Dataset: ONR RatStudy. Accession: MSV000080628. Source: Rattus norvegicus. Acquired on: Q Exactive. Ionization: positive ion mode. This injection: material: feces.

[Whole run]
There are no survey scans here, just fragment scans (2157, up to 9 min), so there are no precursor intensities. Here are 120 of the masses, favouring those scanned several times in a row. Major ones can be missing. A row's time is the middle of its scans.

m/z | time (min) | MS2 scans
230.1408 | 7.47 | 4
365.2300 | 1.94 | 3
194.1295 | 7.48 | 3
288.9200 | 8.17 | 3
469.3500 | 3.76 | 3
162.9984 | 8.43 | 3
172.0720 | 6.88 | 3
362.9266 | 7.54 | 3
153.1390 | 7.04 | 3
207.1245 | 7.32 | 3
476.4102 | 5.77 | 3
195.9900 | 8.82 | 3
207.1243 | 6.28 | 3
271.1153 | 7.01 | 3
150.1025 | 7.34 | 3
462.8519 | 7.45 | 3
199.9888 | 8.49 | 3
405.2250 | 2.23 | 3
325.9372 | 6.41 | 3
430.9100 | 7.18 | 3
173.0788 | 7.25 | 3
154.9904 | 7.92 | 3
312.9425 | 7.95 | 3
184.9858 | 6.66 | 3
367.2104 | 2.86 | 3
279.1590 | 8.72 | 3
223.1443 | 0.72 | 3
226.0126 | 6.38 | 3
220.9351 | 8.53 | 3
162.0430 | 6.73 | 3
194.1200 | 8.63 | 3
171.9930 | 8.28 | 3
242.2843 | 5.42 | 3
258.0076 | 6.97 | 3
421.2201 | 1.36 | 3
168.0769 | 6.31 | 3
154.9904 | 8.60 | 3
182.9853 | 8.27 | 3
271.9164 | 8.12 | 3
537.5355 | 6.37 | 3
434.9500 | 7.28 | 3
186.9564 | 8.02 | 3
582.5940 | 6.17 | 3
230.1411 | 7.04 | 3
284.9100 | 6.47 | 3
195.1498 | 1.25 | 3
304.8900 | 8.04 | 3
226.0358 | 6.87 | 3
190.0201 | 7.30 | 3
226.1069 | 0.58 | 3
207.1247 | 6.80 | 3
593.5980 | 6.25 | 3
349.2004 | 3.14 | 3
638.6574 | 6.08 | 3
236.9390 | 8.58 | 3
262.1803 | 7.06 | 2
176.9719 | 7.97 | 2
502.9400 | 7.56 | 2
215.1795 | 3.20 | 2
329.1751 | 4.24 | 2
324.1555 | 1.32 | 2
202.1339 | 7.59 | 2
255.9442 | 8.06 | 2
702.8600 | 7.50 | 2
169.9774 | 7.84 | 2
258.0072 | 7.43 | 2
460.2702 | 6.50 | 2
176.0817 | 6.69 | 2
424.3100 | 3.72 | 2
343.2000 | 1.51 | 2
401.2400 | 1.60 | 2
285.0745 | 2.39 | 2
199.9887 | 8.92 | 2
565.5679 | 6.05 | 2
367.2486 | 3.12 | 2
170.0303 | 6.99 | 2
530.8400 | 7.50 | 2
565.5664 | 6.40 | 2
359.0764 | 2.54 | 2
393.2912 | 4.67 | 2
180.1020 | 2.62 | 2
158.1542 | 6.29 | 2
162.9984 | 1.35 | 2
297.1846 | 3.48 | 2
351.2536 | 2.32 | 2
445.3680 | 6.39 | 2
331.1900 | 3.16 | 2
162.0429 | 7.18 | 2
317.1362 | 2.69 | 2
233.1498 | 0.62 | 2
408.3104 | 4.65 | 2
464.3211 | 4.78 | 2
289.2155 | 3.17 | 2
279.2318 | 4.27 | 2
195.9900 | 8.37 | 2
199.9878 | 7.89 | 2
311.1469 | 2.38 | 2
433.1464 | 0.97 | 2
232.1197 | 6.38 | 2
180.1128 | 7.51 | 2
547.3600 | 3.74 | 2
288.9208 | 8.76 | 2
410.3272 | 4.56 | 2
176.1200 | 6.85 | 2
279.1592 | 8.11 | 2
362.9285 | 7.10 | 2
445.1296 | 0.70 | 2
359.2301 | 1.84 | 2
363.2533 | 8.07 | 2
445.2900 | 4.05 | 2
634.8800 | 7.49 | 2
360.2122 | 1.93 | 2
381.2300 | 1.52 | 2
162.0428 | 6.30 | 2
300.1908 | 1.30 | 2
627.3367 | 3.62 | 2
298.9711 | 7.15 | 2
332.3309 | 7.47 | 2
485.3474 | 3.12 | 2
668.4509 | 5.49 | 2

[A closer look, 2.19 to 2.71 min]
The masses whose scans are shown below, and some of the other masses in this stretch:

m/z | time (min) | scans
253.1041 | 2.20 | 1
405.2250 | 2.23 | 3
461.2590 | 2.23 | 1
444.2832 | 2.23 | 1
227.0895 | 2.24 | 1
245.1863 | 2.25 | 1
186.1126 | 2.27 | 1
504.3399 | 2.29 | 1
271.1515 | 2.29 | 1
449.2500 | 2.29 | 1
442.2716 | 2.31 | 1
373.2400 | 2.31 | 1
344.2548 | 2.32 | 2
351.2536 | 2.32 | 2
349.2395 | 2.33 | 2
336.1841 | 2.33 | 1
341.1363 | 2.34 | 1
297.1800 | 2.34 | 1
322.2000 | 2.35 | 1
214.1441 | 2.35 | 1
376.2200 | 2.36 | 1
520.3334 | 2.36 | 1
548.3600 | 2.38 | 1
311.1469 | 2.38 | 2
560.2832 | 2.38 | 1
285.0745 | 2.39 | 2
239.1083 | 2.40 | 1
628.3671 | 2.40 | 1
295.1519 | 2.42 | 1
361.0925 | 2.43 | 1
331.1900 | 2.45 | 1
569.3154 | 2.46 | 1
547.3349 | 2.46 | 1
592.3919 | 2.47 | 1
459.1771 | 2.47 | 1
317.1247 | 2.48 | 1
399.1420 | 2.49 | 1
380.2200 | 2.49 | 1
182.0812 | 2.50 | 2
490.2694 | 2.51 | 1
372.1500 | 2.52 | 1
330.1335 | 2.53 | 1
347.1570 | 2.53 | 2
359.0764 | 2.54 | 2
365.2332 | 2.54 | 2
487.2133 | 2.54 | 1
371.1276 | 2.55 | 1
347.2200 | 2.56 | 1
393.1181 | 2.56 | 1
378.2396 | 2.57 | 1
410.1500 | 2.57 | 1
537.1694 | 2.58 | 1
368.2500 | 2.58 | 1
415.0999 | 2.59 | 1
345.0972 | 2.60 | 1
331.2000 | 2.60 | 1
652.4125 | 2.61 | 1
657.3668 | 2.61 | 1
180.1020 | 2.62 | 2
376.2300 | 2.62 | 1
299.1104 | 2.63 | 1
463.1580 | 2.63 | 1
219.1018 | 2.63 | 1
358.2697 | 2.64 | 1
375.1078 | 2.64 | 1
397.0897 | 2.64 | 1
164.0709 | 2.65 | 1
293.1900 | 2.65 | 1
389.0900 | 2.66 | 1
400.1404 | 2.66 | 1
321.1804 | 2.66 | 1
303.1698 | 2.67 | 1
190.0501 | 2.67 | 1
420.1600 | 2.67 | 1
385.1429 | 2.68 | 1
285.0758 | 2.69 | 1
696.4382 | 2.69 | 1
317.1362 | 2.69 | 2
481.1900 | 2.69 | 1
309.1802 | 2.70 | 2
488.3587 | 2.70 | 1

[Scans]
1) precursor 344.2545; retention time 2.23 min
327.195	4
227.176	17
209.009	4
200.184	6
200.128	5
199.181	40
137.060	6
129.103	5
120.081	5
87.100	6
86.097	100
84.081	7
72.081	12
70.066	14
C17H34N3O4+; most likely C17H33N3O4 as [M+H]+. No structure assigned.
Peak assignments:
- 70.066: C4H8N+
- 72.081: C4H10N+
- 84.081: C5H10N+
- 86.097: C5H12N+
- 120.081: C8H10N+
- 129.103: C6H13N2O+
- 137.060: C8H9O2+
- 199.181: C11H23N2O+ loss of C6H11NO3
- 200.128: C10H18NO3+ loss of C7H16N2O
- 227.176: C12H23N2O2+ loss of C5H11NO2
Structure candidates for C17H33N3O4 [M+H]+, most likely first:
- Ile-Ile-Val, CCC(C)C(N)C(=O)NC(C(=O)NC(C(=O)O)C(C)C)C(C)CC, p=18%
- Leu-Ile-Val, CCC(C)C(NC(=O)C(N)CC(C)C)C(=O)NC(C(=O)O)C(C)C, p=7%
- Ile-Leu-Val, CCC(C)C(N)C(=O)NC(CC(C)C)C(=O)NC(C(=O)O)C(C)C, p=7%
- Leu-Leu-Val, CC(C)CC(N)C(=O)NC(CC(C)C)C(=O)NC(C(=O)O)C(C)C, p=5%
- not listed, p=63%

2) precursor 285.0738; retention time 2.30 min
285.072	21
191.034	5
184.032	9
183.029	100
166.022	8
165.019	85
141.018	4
C16H13O5+; most likely C16H12O5 as [M+H]+. No structure assigned.
Peak assignments:
- 141.018: C6H5O4+ loss of C10H8O
- 165.019: C8H5O4+ loss of C8H8O
- 183.029: C8H7O5+ loss of C8H6
- 191.034: C10H7O4+ loss of C6H6O

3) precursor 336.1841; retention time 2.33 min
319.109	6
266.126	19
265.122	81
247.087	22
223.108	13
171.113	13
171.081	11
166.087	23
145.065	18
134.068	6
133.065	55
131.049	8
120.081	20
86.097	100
Low-mass fragments fit 120.081 C8H10N+, 86.097 C5H12N+. Tentative formulas, best first: C18H27ClN3O+ 0.15. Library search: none.

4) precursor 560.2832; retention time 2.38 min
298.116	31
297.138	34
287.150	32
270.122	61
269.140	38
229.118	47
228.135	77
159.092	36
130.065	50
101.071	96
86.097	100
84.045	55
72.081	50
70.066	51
C26H38N7O7+; most likely C26H37N7O7 as [M+H]+. No structure assigned.
Peak assignments:
- 70.066: C4H8N+
- 72.081: C4H10N+
- 84.045: C4H6NO+
- 86.097: C5H12N+
- 101.071: C4H9N2O+
- 130.065: C9H8N+
- 159.092: C10H11N2+
- 228.135: C10H18N3O3+
- 229.118: C10H17N2O4+
- 297.138: C21H17N2+
Structure candidates for C26H37N7O7 [M+H]+, most likely first:
- CC(C)C(NC(=O)C(CCC(N)=O)NC(=O)C(Cc1c[nH]c2ccccc12)NC(=O)C(N)CCC(N)=O)C(=O)O (in silico), p=18%
- not listed, p=82%

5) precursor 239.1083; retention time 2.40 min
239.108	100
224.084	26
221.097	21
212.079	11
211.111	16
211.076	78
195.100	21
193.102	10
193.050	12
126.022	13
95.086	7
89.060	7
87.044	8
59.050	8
The ion is C16H15O2+. This scan alone may not settle the call.
Peak assignments:
- 59.050: C3H7O+ loss of C13H8O
- 87.044: C4H7O2+ loss of C12H8
- 193.102: C15H13+ loss of CH2O2
- 211.076: C14H11O2+ loss of C2H4
- 211.111: C15H15O+ loss of CO
- 221.097: C16H13O+ loss of H2O
- 224.084: C15H12O2+•
- 239.108: C16H15O2+ precursor

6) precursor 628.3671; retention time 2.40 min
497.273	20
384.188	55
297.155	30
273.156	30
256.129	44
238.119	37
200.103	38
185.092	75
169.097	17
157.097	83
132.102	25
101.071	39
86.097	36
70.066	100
C28H50N7O9+; most likely C28H49N7O9 as [M+H]+. No structure assigned. Class: Polypeptides.
Peak assignments:
- 70.066: C4H8N+
- 86.097: C5H12N+
- 101.071: C4H9N2O+
- 132.102: C6H14NO2+
- 157.097: C7H13N2O2+
- 169.097: C8H13N2O2+
- 185.092: C8H13N2O3+
- 200.103: C8H14N3O3+
- 238.119: C11H16N3O3+
- 273.156: C11H21N4O4+
- 384.188: C16H26N5O6+

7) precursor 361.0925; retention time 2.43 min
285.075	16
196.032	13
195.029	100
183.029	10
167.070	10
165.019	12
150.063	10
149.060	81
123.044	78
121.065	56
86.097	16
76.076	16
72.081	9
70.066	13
Low-mass fragments fit 86.097 C5H12N+, 76.076 C3H10NO+, 72.081 C4H10N+, 70.066 C4H8N+. No confident formula. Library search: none.

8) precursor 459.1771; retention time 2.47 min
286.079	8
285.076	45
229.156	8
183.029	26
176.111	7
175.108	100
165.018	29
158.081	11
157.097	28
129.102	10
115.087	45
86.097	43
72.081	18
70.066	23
Low-mass fragments fit 115.087 C5H11N2O+, 86.097 C5H12N+, 72.081 C4H10N+, 70.066 C4H8N+. Tentative formulas, best first: C19H28N6NaO4S+ 0.28; C23H27N2O8+ 0.23. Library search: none.

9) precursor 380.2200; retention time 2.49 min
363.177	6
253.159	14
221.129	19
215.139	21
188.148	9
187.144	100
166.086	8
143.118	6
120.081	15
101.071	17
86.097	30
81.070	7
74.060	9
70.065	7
C19H30N3O5+; most likely C19H29N3O5 as [M+H]+. No structure assigned. Class: Polypeptides.
Peak assignments:
- 70.065: C4H8N+
- 74.060: C3H8NO+
- 81.070: C6H9+
- 86.097: C5H12N+
- 101.071: C4H9N2O+
- 120.081: C8H10N+
- 143.118: C7H15N2O+
- 166.086: C9H12NO2+
- 187.144: C9H19N2O2+ loss of C10H11NO3
- 215.139: C10H19N2O3+ loss of C9H11NO2
- 221.129: C12H17N2O2+ loss of C7H13NO3
- 253.159: C18H21O+
Structure candidates for C19H29N3O5 [M+H]+, most likely first:
- Thr-Ile-Phe, CCC(C)C(NC(=O)C(N)C(C)O)C(=O)NC(Cc1ccccc1)C(=O)O, p=44%
- Thr-Leu-Phe, CC(C)CC(NC(=O)C(N)C(C)O)C(=O)NC(Cc1ccccc1)C(=O)O, p=7%
- not listed, p=49%

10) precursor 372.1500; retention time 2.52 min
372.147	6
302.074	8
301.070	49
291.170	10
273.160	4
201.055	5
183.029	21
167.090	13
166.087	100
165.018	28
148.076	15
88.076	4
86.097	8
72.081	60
Low-mass fragments fit 86.097 C5H12N+, 72.081 C4H10N+. No confident formula. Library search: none.

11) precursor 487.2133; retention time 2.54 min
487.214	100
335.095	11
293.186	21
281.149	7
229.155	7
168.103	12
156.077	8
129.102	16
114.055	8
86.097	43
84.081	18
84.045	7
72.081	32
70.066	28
Low-mass fragments fit 114.055 C5H8NO2+, 86.097 C5H12N+, 84.081 C5H10N+, 84.045 C4H6NO+, 72.081 C4H10N+, 70.066 C4H8N+. Tentative formulas, best first: C18H35N2O13+ 0.22. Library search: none.

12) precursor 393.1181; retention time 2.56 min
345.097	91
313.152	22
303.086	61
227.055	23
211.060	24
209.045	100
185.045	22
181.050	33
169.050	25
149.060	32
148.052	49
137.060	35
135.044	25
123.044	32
Losses from the precursor: HPO3 to 313.152. No confident formula. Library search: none.

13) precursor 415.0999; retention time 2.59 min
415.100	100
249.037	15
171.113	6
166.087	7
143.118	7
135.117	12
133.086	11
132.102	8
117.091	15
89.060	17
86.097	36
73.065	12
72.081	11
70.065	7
Low-mass fragments fit 135.117 C10H15+, 89.060 C4H9O2+, 86.097 C5H12N+, 73.065 C4H9O+, 72.081 C4H10N+, 70.065 C4H8N+. Tentative formulas, best first: C16H19N2O11+ 0.23. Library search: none.

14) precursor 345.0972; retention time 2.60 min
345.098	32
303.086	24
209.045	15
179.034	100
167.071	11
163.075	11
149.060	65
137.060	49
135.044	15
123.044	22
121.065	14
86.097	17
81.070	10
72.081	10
Losses from the precursor: C2H2O to 303.086. Low-mass fragments fit 86.097 C5H12N+, 81.070 C6H9+, 72.081 C4H10N+. No confident formula. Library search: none.

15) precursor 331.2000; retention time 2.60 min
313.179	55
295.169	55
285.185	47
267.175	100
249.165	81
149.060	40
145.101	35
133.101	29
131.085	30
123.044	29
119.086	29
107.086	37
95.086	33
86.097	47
Low-mass fragments fit 145.101 C11H13+, 133.101 C10H13+, 131.085 C10H11+, 119.086 C9H11+, 107.086 C8H11+, 95.086 C7H11+, 86.097 C5H12N+. No confident formula. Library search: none.

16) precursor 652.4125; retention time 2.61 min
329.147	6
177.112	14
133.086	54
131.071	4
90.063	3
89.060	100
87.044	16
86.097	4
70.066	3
[M+NH4]+ of C28H58O15. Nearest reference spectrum HO-PEG14-OH, OCCOCCOCCOCCOCCOCCOCCOCCOCCOCCOCCOCCOCCOCCO; the fit is partial, so an isomer is as likely.
Peak assignments:
- 87.044: C4H7O2+
- 89.060: C4H9O2+
- 131.071: C6H11O3+
- 133.086: C6H13O3+
- 177.112: C8H17O4+

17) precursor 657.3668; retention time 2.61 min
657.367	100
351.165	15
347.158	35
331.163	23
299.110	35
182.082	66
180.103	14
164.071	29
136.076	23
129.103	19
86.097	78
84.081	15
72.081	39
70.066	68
Comes out with scan 16, and the two masses fit one molecule, C28H58O15, as [M+NH4]+ there and [M+Na]+ here. Going by this scan only: Low-mass fragments fit 136.076 C8H10NO+, 129.103 C6H13N2O+, 86.097 C5H12N+, 84.081 C5H10N+, 72.081 C4H10N+, 70.066 C4H8N+. No confident formula. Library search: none.

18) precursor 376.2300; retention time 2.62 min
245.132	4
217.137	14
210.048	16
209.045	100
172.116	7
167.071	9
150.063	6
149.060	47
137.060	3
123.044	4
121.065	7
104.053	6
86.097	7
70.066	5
Low-mass fragments fit 86.097 C5H12N+, 70.066 C4H8N+. No confident formula. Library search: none.

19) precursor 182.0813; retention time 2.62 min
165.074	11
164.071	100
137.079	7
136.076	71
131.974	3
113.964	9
The ion is C9H12NO3+.
Peak assignments:
- 136.076: C8H10NO+ loss of CH2O2
- 164.071: C9H10NO2+ loss of H2O

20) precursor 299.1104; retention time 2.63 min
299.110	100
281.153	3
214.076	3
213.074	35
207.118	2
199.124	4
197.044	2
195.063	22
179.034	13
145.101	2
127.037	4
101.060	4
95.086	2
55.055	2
[M+Na]+ of C12H20O7; best candidate, uncertain: 3R-[3R-(3R-Hydroxybutyryloxy)-butyryloxy)buteric acid, CC(O)CC(=O)OC(C)CC(=O)OC(C)CC(=O)O.
Peak assignments:
- 55.055: C4H7+
- 95.086: C7H11+
- 101.060: C5H9O2+ loss of C7H11NaO5
- 127.037: C4H8NaO3+ loss of C8H12O4
- 145.101: C11H13+
- 179.034: C9H7O4+
- 195.063: C8H12NaO4+ loss of C4H8O3
- 197.044: C9H9O5+
- 213.074: C8H14NaO5+ loss of C4H6O2
- 299.110: C12H20NaO7+ precursor
Structure candidates for C12H20O7 [M+Na]+, most likely first:
- 3R-[3R-(3R-Hydroxybutyryloxy)-butyryloxy)buteric acid, CC(O)CC(=O)OC(C)CC(=O)OC(C)CC(=O)O, p=54%
- 2-[3-(4-hydroxybutanoyloxy)butanoyloxy]butanoic acid, CCC(OC(=O)CC(C)OC(=O)CCCO)C(=O)O, p=3%
- not listed, p=43%

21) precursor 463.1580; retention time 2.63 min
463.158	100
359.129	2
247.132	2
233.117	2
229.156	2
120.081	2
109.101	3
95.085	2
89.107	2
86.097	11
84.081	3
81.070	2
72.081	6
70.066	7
Low-mass fragments fit 120.081 C8H10N+, 109.101 C8H13+, 95.085 C7H11+, 89.107 C4H13N2+, 86.097 C5H12N+, 84.081 C5H10N+, 81.070 C6H9+, 72.081 C4H10N+, 70.066 C4H8N+. No confident formula. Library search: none.

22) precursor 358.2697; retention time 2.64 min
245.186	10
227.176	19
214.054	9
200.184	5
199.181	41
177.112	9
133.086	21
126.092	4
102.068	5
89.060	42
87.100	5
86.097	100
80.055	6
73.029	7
C18H36N3O4+; most likely C18H35N3O4 as [M+H]+. No structure assigned.
Peak assignments:
- 73.029: C3H5O2+
- 86.097: C5H12N+
- 126.092: C7H12NO+
- 199.181: C11H23N2O+ loss of C7H13NO3
- 227.176: C12H23N2O2+ loss of C6H13NO2
- 245.186: C12H25N2O3+ loss of C6H11NO

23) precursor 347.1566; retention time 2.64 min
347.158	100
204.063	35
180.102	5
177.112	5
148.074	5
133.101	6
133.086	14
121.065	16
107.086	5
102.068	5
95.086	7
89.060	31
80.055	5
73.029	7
Low-mass fragments fit 133.101 C10H13+, 107.086 C8H11+, 95.086 C7H11+, 89.060 C4H9O2+, 73.029 C3H5O2+. No confident formula. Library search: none.

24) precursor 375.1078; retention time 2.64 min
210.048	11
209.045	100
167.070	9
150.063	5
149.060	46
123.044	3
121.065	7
Best ion formula, uncertain: C19H19O8+.
Peak assignments:
- 121.065: C8H9O+
- 149.060: C9H9O2+
- 167.070: C9H11O3+
- 209.045: C10H9O5+ loss of C9H10O3

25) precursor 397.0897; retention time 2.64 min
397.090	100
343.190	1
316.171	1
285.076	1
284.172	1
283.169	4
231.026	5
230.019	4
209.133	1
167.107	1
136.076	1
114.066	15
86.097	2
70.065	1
Low-mass fragments fit 86.097 C5H12N+, 70.065 C4H8N+. No confident formula. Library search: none.

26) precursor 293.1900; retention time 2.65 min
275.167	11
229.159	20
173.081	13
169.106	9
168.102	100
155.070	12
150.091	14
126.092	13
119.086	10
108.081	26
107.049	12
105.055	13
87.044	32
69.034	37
Low-mass fragments fit 119.086 C9H11+, 105.055 C4H9O3+, 87.044 C4H7O2+, 69.034 C4H5O+. No confident formula. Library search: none.

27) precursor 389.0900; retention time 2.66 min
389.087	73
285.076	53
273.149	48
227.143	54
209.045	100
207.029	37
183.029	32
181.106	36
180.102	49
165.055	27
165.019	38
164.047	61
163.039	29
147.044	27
No confident formula. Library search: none.

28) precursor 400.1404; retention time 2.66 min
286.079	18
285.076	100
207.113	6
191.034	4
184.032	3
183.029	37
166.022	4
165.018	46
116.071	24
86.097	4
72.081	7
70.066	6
C21H22NO7+; most likely C21H21NO7 as [M+H]+. No structure assigned. Class: Flavonoids.
Peak assignments:
- 70.066: C4H8N+
- 72.081: C4H10N+
- 116.071: C5H10NO2+
- 165.018: C8H5O4+
- 183.029: C8H7O5+
- 191.034: C10H7O4+
- 285.076: C16H13O5+ loss of C5H9NO2
Structure candidates for C21H21NO7 [M+H]+, most likely first:
- O=C1CC(c2ccc(O)cc2)Oc2cc(O)c(CN3CCCC3C(=O)O)c(O)c21 (in silico), p=15%
- not listed, p=85%

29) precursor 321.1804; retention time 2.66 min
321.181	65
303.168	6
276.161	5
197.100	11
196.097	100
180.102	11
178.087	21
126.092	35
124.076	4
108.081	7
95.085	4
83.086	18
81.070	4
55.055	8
Best ion formula, uncertain: C17H25N2O4+.
Peak assignments:
- 55.055: C4H7+
- 83.086: C6H11+
- 108.081: C7H10N+
- 126.092: C7H12NO+ loss of C10H13NO3
- 178.087: C10H12NO2+ loss of C7H13NO2
- 180.102: C10H14NO2+ loss of C7H11NO2
- 196.097: C10H14NO3+ loss of C7H11NO
- 276.161: C16H22NO3+ loss of CH3NO
- 321.181: C17H25N2O4+ precursor

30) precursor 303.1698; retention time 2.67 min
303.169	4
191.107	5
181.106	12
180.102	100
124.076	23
Best ion formula, uncertain: C17H23N2O3+.
Peak assignments:
- 124.076: C7H10NO+ loss of C10H13NO2
- 180.102: C10H14NO2+ loss of C7H9NO
- 191.107: C12H15O2+ loss of C5H8N2O
- 303.169: C17H23N2O3+ precursor

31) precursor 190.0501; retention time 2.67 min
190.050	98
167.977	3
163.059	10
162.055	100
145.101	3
[M+H]+ of C10H7NO3; best candidate, uncertain: Kynurenic acid, O=C(O)c1cc(=O)c2ccccc2[nH]1. Class: Quinolines and derivatives.
Peak assignments:
- 162.055: C9H8NO2+ loss of CO
- 190.050: C10H8NO3+ precursor
Structure candidates for C10H7NO3 [M+H]+, most likely first:
- Kynurenic acid, O=C(O)c1cc(=O)c2ccccc2[nH]1, p=52%
- 8-hydroxy-2-quinolinecarboxylic acid, O=C(O)c1ccc2cccc(O)c2n1, p=7%
- not listed, p=41%

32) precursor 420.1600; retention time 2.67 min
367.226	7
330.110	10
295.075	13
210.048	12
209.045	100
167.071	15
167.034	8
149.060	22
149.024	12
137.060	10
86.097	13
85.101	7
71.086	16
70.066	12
Low-mass fragments fit 86.097 C5H12N+, 85.101 C6H13+, 71.086 C5H11+, 70.066 C4H8N+. Tentative formulas, best first: C20H26N3O5S+ 0.12. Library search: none.

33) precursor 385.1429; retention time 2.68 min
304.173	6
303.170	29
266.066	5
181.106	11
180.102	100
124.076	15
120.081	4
Tentative formulas, best first: C17H25N2O6S+ 0.34. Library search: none.

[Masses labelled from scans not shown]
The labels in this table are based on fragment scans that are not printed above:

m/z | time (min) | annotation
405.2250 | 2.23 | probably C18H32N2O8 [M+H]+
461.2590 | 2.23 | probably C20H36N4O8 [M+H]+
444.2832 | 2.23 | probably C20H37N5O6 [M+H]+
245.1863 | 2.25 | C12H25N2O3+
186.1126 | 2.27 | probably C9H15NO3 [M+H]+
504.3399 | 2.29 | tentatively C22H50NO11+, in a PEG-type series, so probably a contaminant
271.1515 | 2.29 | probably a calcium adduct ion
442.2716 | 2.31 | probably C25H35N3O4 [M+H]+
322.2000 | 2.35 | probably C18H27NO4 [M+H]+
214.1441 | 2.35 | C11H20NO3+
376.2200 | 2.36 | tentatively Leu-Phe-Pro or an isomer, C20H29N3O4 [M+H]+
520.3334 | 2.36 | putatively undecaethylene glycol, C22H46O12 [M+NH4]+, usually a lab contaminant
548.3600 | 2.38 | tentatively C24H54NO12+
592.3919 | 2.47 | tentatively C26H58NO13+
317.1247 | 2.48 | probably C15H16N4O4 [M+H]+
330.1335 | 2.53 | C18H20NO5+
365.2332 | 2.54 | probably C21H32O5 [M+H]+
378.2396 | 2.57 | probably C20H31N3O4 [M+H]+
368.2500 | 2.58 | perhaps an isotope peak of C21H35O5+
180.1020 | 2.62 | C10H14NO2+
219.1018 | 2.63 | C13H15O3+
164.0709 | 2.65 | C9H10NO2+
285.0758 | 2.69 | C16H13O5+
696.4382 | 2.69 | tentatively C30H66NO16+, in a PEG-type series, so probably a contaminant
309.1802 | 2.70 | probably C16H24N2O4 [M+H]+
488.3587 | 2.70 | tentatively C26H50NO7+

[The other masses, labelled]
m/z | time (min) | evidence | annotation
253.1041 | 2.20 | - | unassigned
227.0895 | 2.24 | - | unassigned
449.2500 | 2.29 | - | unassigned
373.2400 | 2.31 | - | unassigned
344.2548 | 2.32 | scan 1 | probably C17H33N3O4 [M+H]+
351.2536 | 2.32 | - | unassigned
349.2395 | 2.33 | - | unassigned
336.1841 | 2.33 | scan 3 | unassigned
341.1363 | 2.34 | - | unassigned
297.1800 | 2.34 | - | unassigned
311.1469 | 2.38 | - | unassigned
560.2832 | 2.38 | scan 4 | probably C26H37N7O7 [M+H]+
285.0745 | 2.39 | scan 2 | probably C16H12O5 [M+H]+
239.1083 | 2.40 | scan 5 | probably C16H15O2+
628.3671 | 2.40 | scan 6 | probably C28H49N7O9 [M+H]+
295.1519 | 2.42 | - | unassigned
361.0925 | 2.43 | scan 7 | unassigned
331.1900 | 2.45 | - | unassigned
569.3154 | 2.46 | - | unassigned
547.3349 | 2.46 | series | likely an ethoxylated polymer, one of a series with steps of C2H4O
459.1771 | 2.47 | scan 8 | unassigned
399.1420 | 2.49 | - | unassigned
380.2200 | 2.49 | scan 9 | probably C19H29N3O5 [M+H]+
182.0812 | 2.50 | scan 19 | C9H12NO3+
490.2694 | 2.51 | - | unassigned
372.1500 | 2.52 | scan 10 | unassigned
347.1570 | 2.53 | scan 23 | unassigned
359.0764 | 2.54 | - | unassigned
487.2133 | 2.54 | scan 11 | unassigned
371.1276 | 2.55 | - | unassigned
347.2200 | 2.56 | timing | probably [M+H-H2O]+ of the molecule that gives 365.2332 (C21H32O5)
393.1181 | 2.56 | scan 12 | unassigned
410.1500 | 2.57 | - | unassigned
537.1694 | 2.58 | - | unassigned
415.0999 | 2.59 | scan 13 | unassigned
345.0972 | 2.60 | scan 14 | unassigned
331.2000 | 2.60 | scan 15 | unassigned
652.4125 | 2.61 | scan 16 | tentatively HO-PEG14-OH or an isomer, C28H58O15 [M+NH4]+, usually a lab contaminant
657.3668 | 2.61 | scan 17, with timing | probably [M+Na]+ of the molecule that gives 652.4125 (tentatively HO-PEG14-OH or an isomer), usually a lab contaminant
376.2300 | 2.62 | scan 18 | unassigned
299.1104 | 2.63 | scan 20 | tentatively 3R-[3R-(3R-Hydroxybutyryloxy)-butyryloxy)buteric acid, C12H20O7 [M+Na]+
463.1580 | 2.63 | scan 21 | unassigned
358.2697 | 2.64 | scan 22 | probably C18H35N3O4 [M+H]+
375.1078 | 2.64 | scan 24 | tentatively C19H19O8+
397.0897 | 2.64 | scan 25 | unassigned
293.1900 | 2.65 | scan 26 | unassigned
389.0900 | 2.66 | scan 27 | unassigned
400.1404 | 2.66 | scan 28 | probably C21H21NO7 [M+H]+
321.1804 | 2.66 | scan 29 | tentatively C17H25N2O4+
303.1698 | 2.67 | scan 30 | tentatively C17H23N2O3+
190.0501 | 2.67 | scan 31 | tentatively Kynurenic acid, C10H7NO3 [M+H]+
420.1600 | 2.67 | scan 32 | unassigned
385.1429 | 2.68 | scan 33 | unassigned
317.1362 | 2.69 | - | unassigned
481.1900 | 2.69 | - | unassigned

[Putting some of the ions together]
- At 2.54 min, 2 masses probably come from one molecule, C21H32O5: 365.2332 [M+H]+ and 347.2200 [M+H-H2O]+.
- At 2.61 min, 2 masses probably come from one molecule, tentatively HO-PEG14-OH or an isomer (C28H58O15), usually a lab contaminant: 652.4125 [M+NH4]+ and 657.3668 [M+Na]+.